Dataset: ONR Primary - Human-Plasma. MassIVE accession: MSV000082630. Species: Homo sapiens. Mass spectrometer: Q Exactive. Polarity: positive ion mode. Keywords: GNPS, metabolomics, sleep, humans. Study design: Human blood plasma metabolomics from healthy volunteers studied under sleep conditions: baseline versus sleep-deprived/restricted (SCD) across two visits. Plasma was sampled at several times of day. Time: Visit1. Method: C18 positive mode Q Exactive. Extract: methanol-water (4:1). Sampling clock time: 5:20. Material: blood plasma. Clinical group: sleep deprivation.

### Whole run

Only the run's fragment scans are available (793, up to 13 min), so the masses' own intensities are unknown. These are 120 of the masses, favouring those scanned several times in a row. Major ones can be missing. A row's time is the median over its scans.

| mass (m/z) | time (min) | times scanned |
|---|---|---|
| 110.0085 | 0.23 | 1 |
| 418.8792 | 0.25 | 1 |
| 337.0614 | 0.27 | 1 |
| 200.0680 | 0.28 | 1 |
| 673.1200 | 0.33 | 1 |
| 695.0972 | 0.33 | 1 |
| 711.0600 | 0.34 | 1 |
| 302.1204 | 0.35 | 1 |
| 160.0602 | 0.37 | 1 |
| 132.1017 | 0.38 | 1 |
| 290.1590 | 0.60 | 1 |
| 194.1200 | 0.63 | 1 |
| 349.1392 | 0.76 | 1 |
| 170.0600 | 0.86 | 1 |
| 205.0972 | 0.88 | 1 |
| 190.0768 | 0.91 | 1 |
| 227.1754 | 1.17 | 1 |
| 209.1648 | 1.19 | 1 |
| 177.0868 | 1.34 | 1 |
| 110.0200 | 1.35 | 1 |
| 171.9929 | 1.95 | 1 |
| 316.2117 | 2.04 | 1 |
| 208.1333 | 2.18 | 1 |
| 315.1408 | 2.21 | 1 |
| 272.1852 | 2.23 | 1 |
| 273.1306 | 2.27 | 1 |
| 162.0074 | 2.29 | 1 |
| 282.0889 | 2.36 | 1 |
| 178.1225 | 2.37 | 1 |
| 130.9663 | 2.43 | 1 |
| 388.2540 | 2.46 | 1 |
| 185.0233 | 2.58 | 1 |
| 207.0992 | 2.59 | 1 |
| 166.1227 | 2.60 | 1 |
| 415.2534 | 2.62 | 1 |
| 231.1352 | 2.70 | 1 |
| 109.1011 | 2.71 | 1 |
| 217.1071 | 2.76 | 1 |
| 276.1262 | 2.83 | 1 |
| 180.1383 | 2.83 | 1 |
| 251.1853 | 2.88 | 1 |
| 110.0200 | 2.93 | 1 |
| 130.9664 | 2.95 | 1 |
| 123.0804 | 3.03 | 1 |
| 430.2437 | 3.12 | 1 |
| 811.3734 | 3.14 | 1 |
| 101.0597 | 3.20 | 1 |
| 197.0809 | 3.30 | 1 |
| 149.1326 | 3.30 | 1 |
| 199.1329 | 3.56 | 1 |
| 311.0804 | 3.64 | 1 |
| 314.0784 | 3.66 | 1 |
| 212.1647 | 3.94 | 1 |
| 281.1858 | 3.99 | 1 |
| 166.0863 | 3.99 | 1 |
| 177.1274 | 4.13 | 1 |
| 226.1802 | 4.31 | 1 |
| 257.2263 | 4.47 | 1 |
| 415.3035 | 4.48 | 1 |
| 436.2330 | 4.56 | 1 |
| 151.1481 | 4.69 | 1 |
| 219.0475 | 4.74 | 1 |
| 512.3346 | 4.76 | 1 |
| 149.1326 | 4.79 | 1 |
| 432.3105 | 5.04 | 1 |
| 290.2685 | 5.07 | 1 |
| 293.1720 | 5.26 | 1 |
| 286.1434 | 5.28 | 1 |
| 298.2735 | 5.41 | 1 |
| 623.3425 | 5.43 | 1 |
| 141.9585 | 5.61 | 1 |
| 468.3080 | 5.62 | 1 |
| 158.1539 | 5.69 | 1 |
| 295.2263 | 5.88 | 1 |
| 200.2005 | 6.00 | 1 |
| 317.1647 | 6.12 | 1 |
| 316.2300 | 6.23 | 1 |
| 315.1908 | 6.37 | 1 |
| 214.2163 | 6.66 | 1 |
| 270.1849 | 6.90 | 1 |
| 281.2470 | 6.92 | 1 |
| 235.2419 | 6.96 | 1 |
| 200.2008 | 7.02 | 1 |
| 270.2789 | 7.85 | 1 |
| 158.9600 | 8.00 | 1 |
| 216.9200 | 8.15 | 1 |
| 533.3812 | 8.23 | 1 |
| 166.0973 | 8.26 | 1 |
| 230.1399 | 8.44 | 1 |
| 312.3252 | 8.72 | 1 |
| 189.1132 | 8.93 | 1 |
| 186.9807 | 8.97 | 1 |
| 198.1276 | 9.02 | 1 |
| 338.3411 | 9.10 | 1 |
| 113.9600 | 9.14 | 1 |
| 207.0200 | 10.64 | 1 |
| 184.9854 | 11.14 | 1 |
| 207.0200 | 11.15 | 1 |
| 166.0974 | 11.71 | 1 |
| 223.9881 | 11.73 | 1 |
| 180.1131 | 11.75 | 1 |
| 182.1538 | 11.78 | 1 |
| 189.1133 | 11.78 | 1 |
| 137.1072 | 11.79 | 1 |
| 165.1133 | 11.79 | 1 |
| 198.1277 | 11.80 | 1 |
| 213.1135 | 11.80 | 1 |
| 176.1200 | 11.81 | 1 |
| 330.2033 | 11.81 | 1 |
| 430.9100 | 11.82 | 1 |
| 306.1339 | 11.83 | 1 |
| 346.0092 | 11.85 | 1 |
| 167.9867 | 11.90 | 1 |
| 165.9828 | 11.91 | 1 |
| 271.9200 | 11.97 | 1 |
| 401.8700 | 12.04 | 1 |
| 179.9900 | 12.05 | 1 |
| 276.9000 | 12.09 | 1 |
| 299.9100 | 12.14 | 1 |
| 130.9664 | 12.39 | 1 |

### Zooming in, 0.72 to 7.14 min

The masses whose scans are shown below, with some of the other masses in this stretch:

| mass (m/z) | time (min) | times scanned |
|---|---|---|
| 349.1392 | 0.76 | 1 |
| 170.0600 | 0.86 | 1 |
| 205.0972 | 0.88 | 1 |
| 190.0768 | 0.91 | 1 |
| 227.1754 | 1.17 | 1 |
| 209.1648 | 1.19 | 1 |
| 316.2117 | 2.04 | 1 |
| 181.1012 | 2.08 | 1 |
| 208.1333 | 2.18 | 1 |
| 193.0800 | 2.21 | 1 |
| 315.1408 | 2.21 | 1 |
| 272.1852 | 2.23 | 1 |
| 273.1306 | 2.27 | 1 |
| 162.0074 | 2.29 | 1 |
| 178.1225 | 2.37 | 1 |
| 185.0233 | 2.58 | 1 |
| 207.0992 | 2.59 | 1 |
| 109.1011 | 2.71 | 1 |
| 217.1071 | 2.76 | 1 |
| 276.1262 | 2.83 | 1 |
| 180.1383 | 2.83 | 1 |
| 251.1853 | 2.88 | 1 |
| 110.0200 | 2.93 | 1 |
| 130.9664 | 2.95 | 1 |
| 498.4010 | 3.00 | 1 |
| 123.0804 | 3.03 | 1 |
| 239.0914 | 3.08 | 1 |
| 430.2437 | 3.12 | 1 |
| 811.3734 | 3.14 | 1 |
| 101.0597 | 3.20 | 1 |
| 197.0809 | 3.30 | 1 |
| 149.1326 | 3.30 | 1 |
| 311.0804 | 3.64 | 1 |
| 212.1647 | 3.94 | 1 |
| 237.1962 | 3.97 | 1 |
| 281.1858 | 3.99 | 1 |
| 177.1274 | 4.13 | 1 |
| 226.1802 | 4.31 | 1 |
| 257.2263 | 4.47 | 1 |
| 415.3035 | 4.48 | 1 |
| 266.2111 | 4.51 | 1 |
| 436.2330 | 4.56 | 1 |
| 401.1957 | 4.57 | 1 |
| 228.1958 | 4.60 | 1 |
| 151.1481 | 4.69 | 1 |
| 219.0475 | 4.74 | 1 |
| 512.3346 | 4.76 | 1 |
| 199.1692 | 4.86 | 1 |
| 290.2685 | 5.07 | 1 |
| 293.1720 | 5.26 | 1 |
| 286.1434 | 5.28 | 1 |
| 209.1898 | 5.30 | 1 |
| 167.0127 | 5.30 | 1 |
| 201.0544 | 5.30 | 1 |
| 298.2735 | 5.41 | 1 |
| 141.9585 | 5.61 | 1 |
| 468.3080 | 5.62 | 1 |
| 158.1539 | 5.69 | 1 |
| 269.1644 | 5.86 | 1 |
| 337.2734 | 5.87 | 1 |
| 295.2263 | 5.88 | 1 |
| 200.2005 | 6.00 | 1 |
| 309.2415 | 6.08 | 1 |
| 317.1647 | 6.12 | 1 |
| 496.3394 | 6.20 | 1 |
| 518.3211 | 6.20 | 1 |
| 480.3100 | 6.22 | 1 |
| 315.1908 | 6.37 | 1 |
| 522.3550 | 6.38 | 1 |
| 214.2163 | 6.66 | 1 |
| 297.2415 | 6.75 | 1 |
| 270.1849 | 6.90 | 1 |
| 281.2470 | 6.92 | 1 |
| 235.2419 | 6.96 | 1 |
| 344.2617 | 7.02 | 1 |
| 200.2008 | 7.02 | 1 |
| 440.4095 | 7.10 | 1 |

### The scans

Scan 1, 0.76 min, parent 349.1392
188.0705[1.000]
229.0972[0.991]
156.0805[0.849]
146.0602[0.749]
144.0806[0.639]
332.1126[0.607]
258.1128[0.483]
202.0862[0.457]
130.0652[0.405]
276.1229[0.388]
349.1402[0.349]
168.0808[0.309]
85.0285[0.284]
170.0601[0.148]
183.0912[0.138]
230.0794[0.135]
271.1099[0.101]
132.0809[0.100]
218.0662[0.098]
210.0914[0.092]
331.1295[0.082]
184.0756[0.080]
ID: C17H21N2O6+; most likely C17H20N2O6 as [M+H]+. No structure assigned.
Peaks: 85.0285 C4H5O2+; 130.0652 C9H8N+; 132.0809 C9H10N+; 144.0806 C10H10N+; 146.0602 C9H8NO+; 156.0805 C11H10N+; 168.0808 C12H10N+; 170.0601 C11H8NO+; 183.0912 C12H11N2+; 184.0756 C12H10NO+; 188.0705 C11H10NO2+; 202.0862 C12H12NO2+; 210.0914 C14H12NO+; 218.0662 C8H12NO6+; 229.0972 C13H13N2O2+; 258.1128 C15H16NO3+ (C2H5NO3 lost); 276.1229 C15H18NO4+ (C2H3NO2 lost); 331.1295 C17H19N2O5+ (H2O lost); 332.1126 C17H18NO6+ (NH3 lost); 349.1402 C17H21N2O6+ (precursor)

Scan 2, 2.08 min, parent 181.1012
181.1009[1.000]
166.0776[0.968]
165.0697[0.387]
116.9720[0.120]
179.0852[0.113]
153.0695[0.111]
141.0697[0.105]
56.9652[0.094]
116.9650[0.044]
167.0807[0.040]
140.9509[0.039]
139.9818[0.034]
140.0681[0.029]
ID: The ion is C14H13+.
Peaks: 141.0697 C11H9+ (C3H4 lost); 153.0695 C12H9+ (C2H4 lost); 165.0697 C13H9+ (CH4 lost); 166.0776 C13H10+•; 181.1009 C14H13+ (precursor)

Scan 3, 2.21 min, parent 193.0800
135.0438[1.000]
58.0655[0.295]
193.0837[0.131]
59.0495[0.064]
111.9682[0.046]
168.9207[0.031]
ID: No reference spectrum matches. Formula: undetermined.

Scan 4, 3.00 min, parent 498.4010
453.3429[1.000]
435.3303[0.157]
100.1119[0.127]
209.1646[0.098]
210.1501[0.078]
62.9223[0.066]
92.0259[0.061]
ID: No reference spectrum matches. Formula: undetermined. Neutral losses: C2H7N to 453.3429. Small ions: 100.1119 C6H14N+.

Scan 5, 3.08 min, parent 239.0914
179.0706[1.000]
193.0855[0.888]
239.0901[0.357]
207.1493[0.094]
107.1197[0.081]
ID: C12H15O5+; most likely C12H14O5 as [M+H]+. No structure assigned.
Peaks: 179.0706 C10H11O3+ (C2H4O2 lost); 193.0855 C11H13O3+ (CH2O2 lost); 239.0901 C12H15O5+ (precursor)
Chance of each structure for C12H14O5 [M+H]+: 3-(4-methoxyphenyl)pentanedioic acid, COc1ccc(C(CC(=O)O)CC(=O)O)cc1, p=0.23; COc1cc2c(cc1CCC(=O)O)OCCO2, p=0.09; COc1cc(CCC(=O)O)c2c(c1)OCCO2, p=0.07; none of these, p=0.61

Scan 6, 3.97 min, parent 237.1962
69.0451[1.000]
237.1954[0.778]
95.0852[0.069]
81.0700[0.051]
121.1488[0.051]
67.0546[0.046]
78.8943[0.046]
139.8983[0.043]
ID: C14H25N2O+; most likely C14H24N2O as [M+H]+. No structure assigned.
Peaks: 67.0546 C5H7+; 69.0451 C3H5N2+; 81.0700 C6H9+; 95.0852 C7H11+; 237.1954 C14H25N2O+ (precursor)

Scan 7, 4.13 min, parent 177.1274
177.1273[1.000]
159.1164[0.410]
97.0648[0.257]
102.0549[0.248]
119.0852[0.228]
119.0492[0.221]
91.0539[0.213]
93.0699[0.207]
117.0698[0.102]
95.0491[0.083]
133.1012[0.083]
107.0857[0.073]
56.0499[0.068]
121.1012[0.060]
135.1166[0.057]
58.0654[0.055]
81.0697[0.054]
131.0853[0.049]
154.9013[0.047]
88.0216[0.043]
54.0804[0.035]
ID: The ion is C12H17O+.
Peaks: 81.0697 C6H9+ (C6H8O lost); 91.0539 C7H7+ (C5H10O lost); 93.0699 C7H9+ (C5H8O lost); 95.0491 C6H7O+ (C6H10 lost); 97.0648 C6H9O+ (C6H8 lost); 107.0857 C8H11+ (C4H6O lost); 117.0698 C9H9+ (C3H8O lost); 119.0492 C8H7O+ (C4H10 lost); 119.0852 C9H11+ (C3H6O lost); 121.1012 C9H13+ (C3H4O lost); 131.0853 C10H11+ (C2H6O lost); 133.1012 C10H13+ (C2H4O lost); 135.1166 C10H15+ (C2H2O lost); 159.1164 C12H15+ (H2O lost); 177.1273 C12H17O+ (precursor)

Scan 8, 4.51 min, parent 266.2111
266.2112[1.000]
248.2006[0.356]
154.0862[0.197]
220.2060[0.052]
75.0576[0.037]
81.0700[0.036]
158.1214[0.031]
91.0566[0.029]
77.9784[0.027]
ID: The ion is C16H28NO2+.
Peaks: 81.0700 C6H9+; 154.0862 C8H12NO2+; 220.2060 C15H26N+ (CH2O2 lost); 248.2006 C16H26NO+ (H2O lost); 266.2112 C16H28NO2+ (precursor)

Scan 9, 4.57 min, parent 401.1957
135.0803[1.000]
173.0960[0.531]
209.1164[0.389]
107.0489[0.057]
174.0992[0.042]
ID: Tentative composition C23H29O6+. Class: Benzene and substituted derivatives.
Peaks: 107.0489 C7H7O+; 135.0803 C9H11O+; 173.0960 C12H13O+; 209.1164 C12H17O3+

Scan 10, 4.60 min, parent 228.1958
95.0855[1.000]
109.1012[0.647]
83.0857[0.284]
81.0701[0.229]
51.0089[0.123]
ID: The ion is C13H26NO2+.
Peaks: 81.0701 C6H9+; 83.0857 C6H11+; 95.0855 C7H11+; 109.1012 C8H13+

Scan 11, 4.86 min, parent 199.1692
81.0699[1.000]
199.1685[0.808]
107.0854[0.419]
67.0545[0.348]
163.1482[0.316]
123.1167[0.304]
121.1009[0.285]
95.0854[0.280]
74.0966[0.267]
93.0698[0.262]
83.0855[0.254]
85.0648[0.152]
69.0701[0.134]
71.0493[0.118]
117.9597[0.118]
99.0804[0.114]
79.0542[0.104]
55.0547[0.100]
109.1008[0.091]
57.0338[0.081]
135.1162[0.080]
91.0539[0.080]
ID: The ion is C12H23O2+.
Peaks: 55.0547 C4H7+; 57.0338 C3H5O+; 67.0545 C5H7+; 69.0701 C5H9+; 71.0493 C4H7O+; 79.0542 C6H7+; 81.0699 C6H9+; 83.0855 C6H11+; 85.0648 C5H9O+; 91.0539 C7H7+; 93.0698 C7H9+; 95.0854 C7H11+; 99.0804 C6H11O+; 107.0854 C8H11+; 109.1008 C8H13+ (C4H10O2 lost); 121.1009 C9H13+; 123.1167 C9H15+ (C3H8O2 lost); 135.1162 C10H15+; 163.1482 C12H19+ (2 H2O lost); 199.1685 C12H23O2+ (precursor)

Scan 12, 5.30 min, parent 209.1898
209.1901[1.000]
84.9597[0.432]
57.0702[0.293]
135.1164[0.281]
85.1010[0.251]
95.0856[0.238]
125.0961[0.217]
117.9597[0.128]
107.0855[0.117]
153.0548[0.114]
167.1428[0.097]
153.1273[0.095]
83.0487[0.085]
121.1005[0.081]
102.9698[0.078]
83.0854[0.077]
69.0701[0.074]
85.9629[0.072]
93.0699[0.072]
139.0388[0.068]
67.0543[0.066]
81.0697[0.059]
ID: The ion is C14H25O+.
Peaks: 57.0702 C4H9+; 67.0543 C5H7+; 69.0701 C5H9+; 81.0697 C6H9+; 83.0487 C5H7O+; 83.0854 C6H11+; 85.1010 C6H13+; 93.0699 C7H9+; 95.0856 C7H11+; 107.0855 C8H11+; 121.1005 C9H13+ (C5H12O lost); 125.0961 C8H13O+ (C6H12 lost); 135.1164 C10H15+ (C4H10O lost); 153.1273 C10H17O+ (C4H8 lost); 167.1428 C11H19O+ (C3H6 lost); 209.1901 C14H25O+ (precursor)

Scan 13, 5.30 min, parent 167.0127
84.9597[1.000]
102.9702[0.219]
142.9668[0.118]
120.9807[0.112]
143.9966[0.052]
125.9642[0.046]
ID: Reads as inorganic or metal-containing ion.

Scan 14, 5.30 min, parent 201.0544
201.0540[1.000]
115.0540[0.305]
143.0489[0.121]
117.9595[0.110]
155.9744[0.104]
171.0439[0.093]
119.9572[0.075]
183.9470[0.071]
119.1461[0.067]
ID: The ion is C12H9O3+. This scan alone may not settle the call.
Peaks: 115.0540 C9H7+ (C3H2O3 lost); 143.0489 C10H7O+ (C2H2O2 lost); 171.0439 C11H7O2+ (CH2O lost); 201.0540 C12H9O3+ (precursor)
Chance of each structure: Piperic Acid, O=C(O)C=CC=Cc1ccc2c(c1)OCO2 as [M+H-H2O]+, p=0.27; 2-(6-ethenyl-2-benzofuran-1-yl)-2-oxoacetaldehyde, C=Cc1ccc2coc(C(=O)C=O)c2c1 as [M+H]+, p=0.03; 2-[2-(1,3-benzodioxol-5-yl)ethenyl]cycloprop-2-en-1-one, O=c1cc1C=Cc1ccc2c(c1)OCO2 as [M+H]+, p=0.03; none of these, p=0.67

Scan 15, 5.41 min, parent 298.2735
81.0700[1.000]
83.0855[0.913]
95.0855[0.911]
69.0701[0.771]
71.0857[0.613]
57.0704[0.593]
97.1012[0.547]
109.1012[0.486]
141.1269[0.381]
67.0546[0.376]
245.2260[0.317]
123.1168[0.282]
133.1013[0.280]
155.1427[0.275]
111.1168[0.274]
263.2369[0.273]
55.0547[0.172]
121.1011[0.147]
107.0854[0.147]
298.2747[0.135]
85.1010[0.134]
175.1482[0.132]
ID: The ion is C18H36NO2+.
Peaks: 55.0547 C4H7+; 57.0704 C4H9+; 67.0546 C5H7+; 69.0701 C5H9+; 71.0857 C5H11+; 81.0700 C6H9+; 83.0855 C6H11+; 85.1010 C6H13+; 95.0855 C7H11+; 97.1012 C7H13+; 107.0854 C8H11+; 109.1012 C8H13+; 111.1168 C8H15+; 121.1011 C9H13+; 123.1168 C9H15+; 133.1013 C10H13+; 141.1269 C9H17O+; 155.1427 C10H19O+; 245.2260 C18H29+ (2 H2O + NH3 lost); 263.2369 C18H31O+ (H2O + NH3 lost); 298.2747 C18H36NO2+ (precursor)

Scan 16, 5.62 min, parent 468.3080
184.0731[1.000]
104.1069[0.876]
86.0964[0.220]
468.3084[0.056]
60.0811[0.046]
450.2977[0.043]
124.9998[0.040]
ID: Lipid: LPC 14:0 (C22H46NO7P, [M+H]+).
Peaks: 60.0811 C3H10N+; 86.0964 C5H12N+; 104.1069 C5H14NO+; 184.0731 C5H15NO4P+; 450.2977 C22H45NO6P+ (H2O lost); 468.3084 C22H47NO7P+ (precursor)

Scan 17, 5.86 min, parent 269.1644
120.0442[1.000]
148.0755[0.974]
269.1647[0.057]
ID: C17H20N2O, seen as [M+H]+; assigned to 1,3-diethyldiphenylurea, CCN(C(=O)N(CC)c1ccccc1)c1ccccc1. Class: Benzene and substituted derivatives.
Peaks: 120.0442 C7H6NO+; 148.0755 C9H10NO+ (piece *C(=O)N(CC)c1ccccc1); 269.1647 C17H21N2O+ (precursor)
Chance of each structure for C17H20N2O [M+H]+: 1,3-diethyldiphenylurea, CCN(C(=O)N(CC)c1ccccc1)c1ccccc1, p=0.94; none of these, p=0.06

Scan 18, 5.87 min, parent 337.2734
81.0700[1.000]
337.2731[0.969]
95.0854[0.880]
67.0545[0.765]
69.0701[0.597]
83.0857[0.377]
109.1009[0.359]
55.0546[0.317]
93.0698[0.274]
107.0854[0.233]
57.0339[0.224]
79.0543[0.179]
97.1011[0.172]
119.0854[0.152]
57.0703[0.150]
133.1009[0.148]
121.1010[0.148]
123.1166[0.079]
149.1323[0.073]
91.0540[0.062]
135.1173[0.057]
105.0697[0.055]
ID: The ion is C21H37O3+.
Peaks: 55.0546 C4H7+; 57.0339 C3H5O+; 57.0703 C4H9+; 67.0545 C5H7+; 69.0701 C5H9+; 79.0543 C6H7+; 81.0700 C6H9+; 83.0857 C6H11+; 91.0540 C7H7+; 93.0698 C7H9+; 95.0854 C7H11+; 97.1011 C7H13+; 105.0697 C8H9+; 107.0854 C8H11+; 109.1009 C8H13+; 119.0854 C9H11+; 121.1010 C9H13+; 123.1166 C9H15+; 133.1009 C10H13+; 135.1173 C10H15+; 149.1323 C11H17+; 337.2731 C21H37O3+ (precursor)

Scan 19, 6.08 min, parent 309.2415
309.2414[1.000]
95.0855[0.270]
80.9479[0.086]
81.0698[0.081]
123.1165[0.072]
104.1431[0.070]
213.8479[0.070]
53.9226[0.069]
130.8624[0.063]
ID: Tentative composition C19H33O3+.
Peaks: 81.0698 C6H9+; 95.0855 C7H11+; 123.1165 C9H15+; 309.2414 C19H33O3+ (precursor)

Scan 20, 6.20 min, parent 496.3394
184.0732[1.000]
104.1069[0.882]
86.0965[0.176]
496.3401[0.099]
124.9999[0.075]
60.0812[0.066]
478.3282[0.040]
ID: lysophosphatidylcholine; LPC 16:0; C24H50NO7P; [M+H]+. Branching and the place of the chain on the backbone are not determined.
Peaks: 60.0812 C3H10N+; 86.0965 C5H12N+; 104.1069 C5H14NO+; 124.9999 C2H6O4P+; 184.0732 C5H15NO4P+; 478.3282 C24H49NO6P+ (H2O lost); 496.3401 C24H51NO7P+ (precursor)

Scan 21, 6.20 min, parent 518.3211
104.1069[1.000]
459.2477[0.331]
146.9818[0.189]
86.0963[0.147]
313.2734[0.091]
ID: Comes out with scan 20, and together they fit one molecule, C24H50NO7P, as [M+H]+ there and [M+Na]+ here. C24H50NO7P, seen as [M+Na]+: LPC 16:0. The spectrum gives chain length, not branching or attachment site. Belongs to lysophosphatidylcholine.
Peaks: 86.0963 C5H12N+; 104.1069 C5H14NO+; 146.9818 C2H5NaO4P+; 313.2734 C19H37O3+; 459.2477 C21H41NaO7P+ (C3H9N lost)

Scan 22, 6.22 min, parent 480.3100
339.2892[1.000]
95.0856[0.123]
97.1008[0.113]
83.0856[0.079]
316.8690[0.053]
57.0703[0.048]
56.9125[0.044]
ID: Level 3: LPE 18:1 | C23H46NO7P | [M+H]+.
Peaks: 57.0703 C4H9+; 83.0856 C6H11+; 95.0856 C7H11+; 97.1008 C7H13+; 339.2892 C21H39O3+

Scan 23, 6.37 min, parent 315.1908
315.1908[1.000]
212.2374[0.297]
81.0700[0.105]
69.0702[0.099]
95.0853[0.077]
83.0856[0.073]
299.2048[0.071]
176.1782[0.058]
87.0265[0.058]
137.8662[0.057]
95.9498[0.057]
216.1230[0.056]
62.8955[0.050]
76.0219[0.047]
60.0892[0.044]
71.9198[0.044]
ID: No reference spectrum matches. Formula: undetermined. Small ions: 95.0853 C7H11+, 83.0856 C6H11+, 81.0700 C6H9+, 69.0702 C5H9+.

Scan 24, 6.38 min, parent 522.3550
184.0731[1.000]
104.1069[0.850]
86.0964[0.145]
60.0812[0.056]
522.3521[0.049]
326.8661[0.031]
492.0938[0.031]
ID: Level 3: LPC 18:1 | C26H52NO7P | [M+H]+.
Peaks: 60.0812 C3H10N+; 86.0964 C5H12N+; 104.1069 C5H14NO+; 184.0731 C5H15NO4P+; 522.3521 C26H53NO7P+ (precursor)

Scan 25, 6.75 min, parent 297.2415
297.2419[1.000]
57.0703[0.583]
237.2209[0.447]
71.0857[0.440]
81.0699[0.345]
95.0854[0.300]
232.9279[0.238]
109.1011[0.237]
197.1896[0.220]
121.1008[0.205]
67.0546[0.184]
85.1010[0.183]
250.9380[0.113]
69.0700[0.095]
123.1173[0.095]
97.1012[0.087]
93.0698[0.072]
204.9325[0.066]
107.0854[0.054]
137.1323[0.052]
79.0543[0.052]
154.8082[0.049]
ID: The ion is C18H33O3+.
Peaks: 57.0703 C4H9+; 67.0546 C5H7+; 69.0700 C5H9+; 71.0857 C5H11+; 79.0543 C6H7+; 81.0699 C6H9+; 85.1010 C6H13+; 93.0698 C7H9+; 95.0854 C7H11+; 97.1012 C7H13+; 107.0854 C8H11+; 109.1011 C8H13+; 121.1008 C9H13+; 123.1173 C9H15+; 137.1323 C10H17+; 197.1896 C13H25O+; 237.2209 C16H29O+ (C2H4O2 lost); 297.2419 C18H33O3+ (precursor)

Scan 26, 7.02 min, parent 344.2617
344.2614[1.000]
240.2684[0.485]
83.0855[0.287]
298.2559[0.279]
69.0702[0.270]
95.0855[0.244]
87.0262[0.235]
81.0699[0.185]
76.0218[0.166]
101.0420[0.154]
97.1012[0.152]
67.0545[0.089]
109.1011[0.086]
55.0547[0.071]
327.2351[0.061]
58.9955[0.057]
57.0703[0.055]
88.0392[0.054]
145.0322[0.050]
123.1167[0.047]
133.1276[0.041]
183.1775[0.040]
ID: C19H38NO2S+; most likely C19H37NO2S as [M+H]+. No structure assigned. Class: Carboxylic acids and derivatives.
Peaks: 55.0547 C4H7+; 57.0703 C4H9+; 58.9955 C2H3S+; 67.0545 C5H7+; 69.0702 C5H9+; 76.0218 C2H6NS+; 81.0699 C6H9+; 83.0855 C6H11+; 87.0262 C4H7S+; 88.0392 C3H6NO2+; 95.0855 C7H11+; 97.1012 C7H13+; 101.0420 C5H9S+; 109.1011 C8H13+; 123.1167 C9H15+; 145.0322 C6H9O2S+; 240.2684 C16H34N+; 298.2559 C18H36NS+ (CH2O2 lost); 327.2351 C19H35O2S+ (NH3 lost); 344.2614 C19H38NO2S+ (precursor)
Chance of each structure for C19H37NO2S [M+H]+: CCCCCCCCCCCCCCCC1NC(C(=O)O)CS1 (in silico), p=0.21; none of these, p=0.79

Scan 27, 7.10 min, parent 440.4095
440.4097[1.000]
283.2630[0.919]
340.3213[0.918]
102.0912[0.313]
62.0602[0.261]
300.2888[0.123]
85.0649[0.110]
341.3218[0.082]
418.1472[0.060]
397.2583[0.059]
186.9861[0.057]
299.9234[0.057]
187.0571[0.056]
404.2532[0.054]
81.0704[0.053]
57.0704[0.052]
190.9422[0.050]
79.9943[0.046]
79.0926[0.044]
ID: C27H54NO3+; most likely C27H53NO3 as [M+H]+. No structure assigned. Class: Fatty Acyls.
Peaks: 57.0704 C4H9+; 62.0602 C2H8NO+; 81.0704 C6H9+; 85.0649 C5H9O+; 102.0912 C5H12NO+; 283.2630 C18H35O2+; 300.2888 C18H38NO2+; 340.3213 C21H42NO2+; 440.4097 C27H54NO3+ (precursor)
Chance of each structure for C27H53NO3 [M+H]+: CCCCCCCCCCCCCCCC(=O)OCCN1C(C)(C)CC(O)CC1(C)C (in silico), p=0.20; none of these, p=0.80

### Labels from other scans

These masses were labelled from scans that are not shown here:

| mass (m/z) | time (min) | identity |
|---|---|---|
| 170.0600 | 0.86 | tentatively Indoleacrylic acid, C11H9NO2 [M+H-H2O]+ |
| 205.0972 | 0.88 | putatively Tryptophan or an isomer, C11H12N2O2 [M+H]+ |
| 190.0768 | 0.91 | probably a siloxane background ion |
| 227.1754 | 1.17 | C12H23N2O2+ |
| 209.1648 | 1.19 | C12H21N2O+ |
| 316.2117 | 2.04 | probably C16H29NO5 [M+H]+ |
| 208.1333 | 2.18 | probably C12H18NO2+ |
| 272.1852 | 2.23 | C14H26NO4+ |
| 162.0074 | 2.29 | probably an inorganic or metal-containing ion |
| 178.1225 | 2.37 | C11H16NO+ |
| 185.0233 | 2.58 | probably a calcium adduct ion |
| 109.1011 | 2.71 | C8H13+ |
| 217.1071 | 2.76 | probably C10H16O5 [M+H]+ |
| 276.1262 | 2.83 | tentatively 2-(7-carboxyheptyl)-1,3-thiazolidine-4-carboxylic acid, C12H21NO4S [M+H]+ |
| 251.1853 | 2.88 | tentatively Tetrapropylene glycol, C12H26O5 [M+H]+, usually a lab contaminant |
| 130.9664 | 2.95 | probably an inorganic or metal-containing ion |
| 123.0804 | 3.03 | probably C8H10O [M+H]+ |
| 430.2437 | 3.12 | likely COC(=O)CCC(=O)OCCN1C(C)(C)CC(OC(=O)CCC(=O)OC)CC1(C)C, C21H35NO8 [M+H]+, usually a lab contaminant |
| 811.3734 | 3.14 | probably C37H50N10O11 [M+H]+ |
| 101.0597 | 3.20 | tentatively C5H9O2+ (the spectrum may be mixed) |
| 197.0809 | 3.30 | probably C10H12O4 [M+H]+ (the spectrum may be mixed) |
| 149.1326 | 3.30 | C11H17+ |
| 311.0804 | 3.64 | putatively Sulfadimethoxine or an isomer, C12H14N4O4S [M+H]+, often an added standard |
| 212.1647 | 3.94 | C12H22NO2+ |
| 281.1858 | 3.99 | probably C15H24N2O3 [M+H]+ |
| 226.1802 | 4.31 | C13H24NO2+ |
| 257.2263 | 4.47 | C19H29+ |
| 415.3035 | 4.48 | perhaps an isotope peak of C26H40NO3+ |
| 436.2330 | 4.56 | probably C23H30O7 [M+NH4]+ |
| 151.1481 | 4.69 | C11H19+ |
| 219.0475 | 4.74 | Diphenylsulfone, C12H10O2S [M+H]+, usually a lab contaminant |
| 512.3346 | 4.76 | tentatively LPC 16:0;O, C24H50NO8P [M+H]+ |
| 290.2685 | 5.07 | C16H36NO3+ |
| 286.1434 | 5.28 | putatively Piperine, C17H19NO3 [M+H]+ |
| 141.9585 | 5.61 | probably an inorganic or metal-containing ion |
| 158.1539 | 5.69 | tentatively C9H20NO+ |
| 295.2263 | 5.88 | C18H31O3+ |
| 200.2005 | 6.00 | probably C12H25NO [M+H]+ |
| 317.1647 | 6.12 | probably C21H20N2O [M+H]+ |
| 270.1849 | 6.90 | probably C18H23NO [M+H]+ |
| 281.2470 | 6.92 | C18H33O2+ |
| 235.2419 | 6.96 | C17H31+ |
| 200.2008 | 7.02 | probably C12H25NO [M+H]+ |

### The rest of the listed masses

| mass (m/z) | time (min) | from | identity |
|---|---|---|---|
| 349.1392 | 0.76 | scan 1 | probably C17H20N2O6 [M+H]+ |
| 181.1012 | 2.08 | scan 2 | C14H13+ |
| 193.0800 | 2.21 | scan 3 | unlabelled |
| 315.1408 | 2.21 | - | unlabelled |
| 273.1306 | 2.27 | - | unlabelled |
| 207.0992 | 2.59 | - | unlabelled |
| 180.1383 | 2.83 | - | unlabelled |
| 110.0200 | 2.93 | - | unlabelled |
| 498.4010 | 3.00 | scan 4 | unlabelled |
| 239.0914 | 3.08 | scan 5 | probably C12H14O5 [M+H]+ |
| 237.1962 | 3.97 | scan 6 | probably C14H24N2O [M+H]+ |
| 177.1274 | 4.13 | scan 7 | C12H17O+ |
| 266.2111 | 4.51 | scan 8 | C16H28NO2+ |
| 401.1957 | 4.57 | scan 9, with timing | probably [M+H-H2O]+ of the molecule that gives 436.2330 (C23H30O7) |
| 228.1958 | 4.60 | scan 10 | C13H26NO2+ |
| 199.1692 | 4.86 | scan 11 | C12H23O2+ |
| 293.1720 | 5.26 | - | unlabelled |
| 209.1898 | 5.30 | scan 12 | C14H25O+ |
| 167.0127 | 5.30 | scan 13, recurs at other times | probably an inorganic or metal-containing ion (perhaps background, or a peak's tail) |
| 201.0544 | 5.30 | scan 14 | probably C12H9O3+ |
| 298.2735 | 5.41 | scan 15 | C18H36NO2+ |
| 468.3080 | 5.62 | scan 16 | LPC 14:0, C22H46NO7P [M+H]+ |
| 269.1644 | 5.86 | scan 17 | 1,3-diethyldiphenylurea, C17H20N2O [M+H]+, usually a lab contaminant |
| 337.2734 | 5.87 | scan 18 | C21H37O3+ |
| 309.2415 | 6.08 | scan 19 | tentatively C19H33O3+ |
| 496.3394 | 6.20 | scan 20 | LPC 16:0, C24H50NO7P [M+H]+ |
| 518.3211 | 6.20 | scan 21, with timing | probably [M+Na]+ of the molecule that gives 496.3394 (LPC 16:0) |
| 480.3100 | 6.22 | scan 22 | LPE 18:1, C23H46NO7P [M+H]+ |
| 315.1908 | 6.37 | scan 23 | unlabelled |
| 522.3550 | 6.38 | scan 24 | LPC 18:1, C26H52NO7P [M+H]+ |
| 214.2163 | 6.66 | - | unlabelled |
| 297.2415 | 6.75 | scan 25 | C18H33O3+ |
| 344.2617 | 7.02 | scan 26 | probably C19H37NO2S [M+H]+ |
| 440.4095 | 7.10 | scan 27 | probably C27H53NO3 [M+H]+ |

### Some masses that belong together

- At 4.56 min, 2 masses probably come from one molecule, C23H30O7: 436.2330 [M+NH4]+ and 401.1957 [M+H-H2O]+.
- At 6.20 min, 2 masses probably come from one molecule, LPC 16:0 (C24H50NO7P): 496.3394 [M+H]+ and 518.3211 [M+Na]+.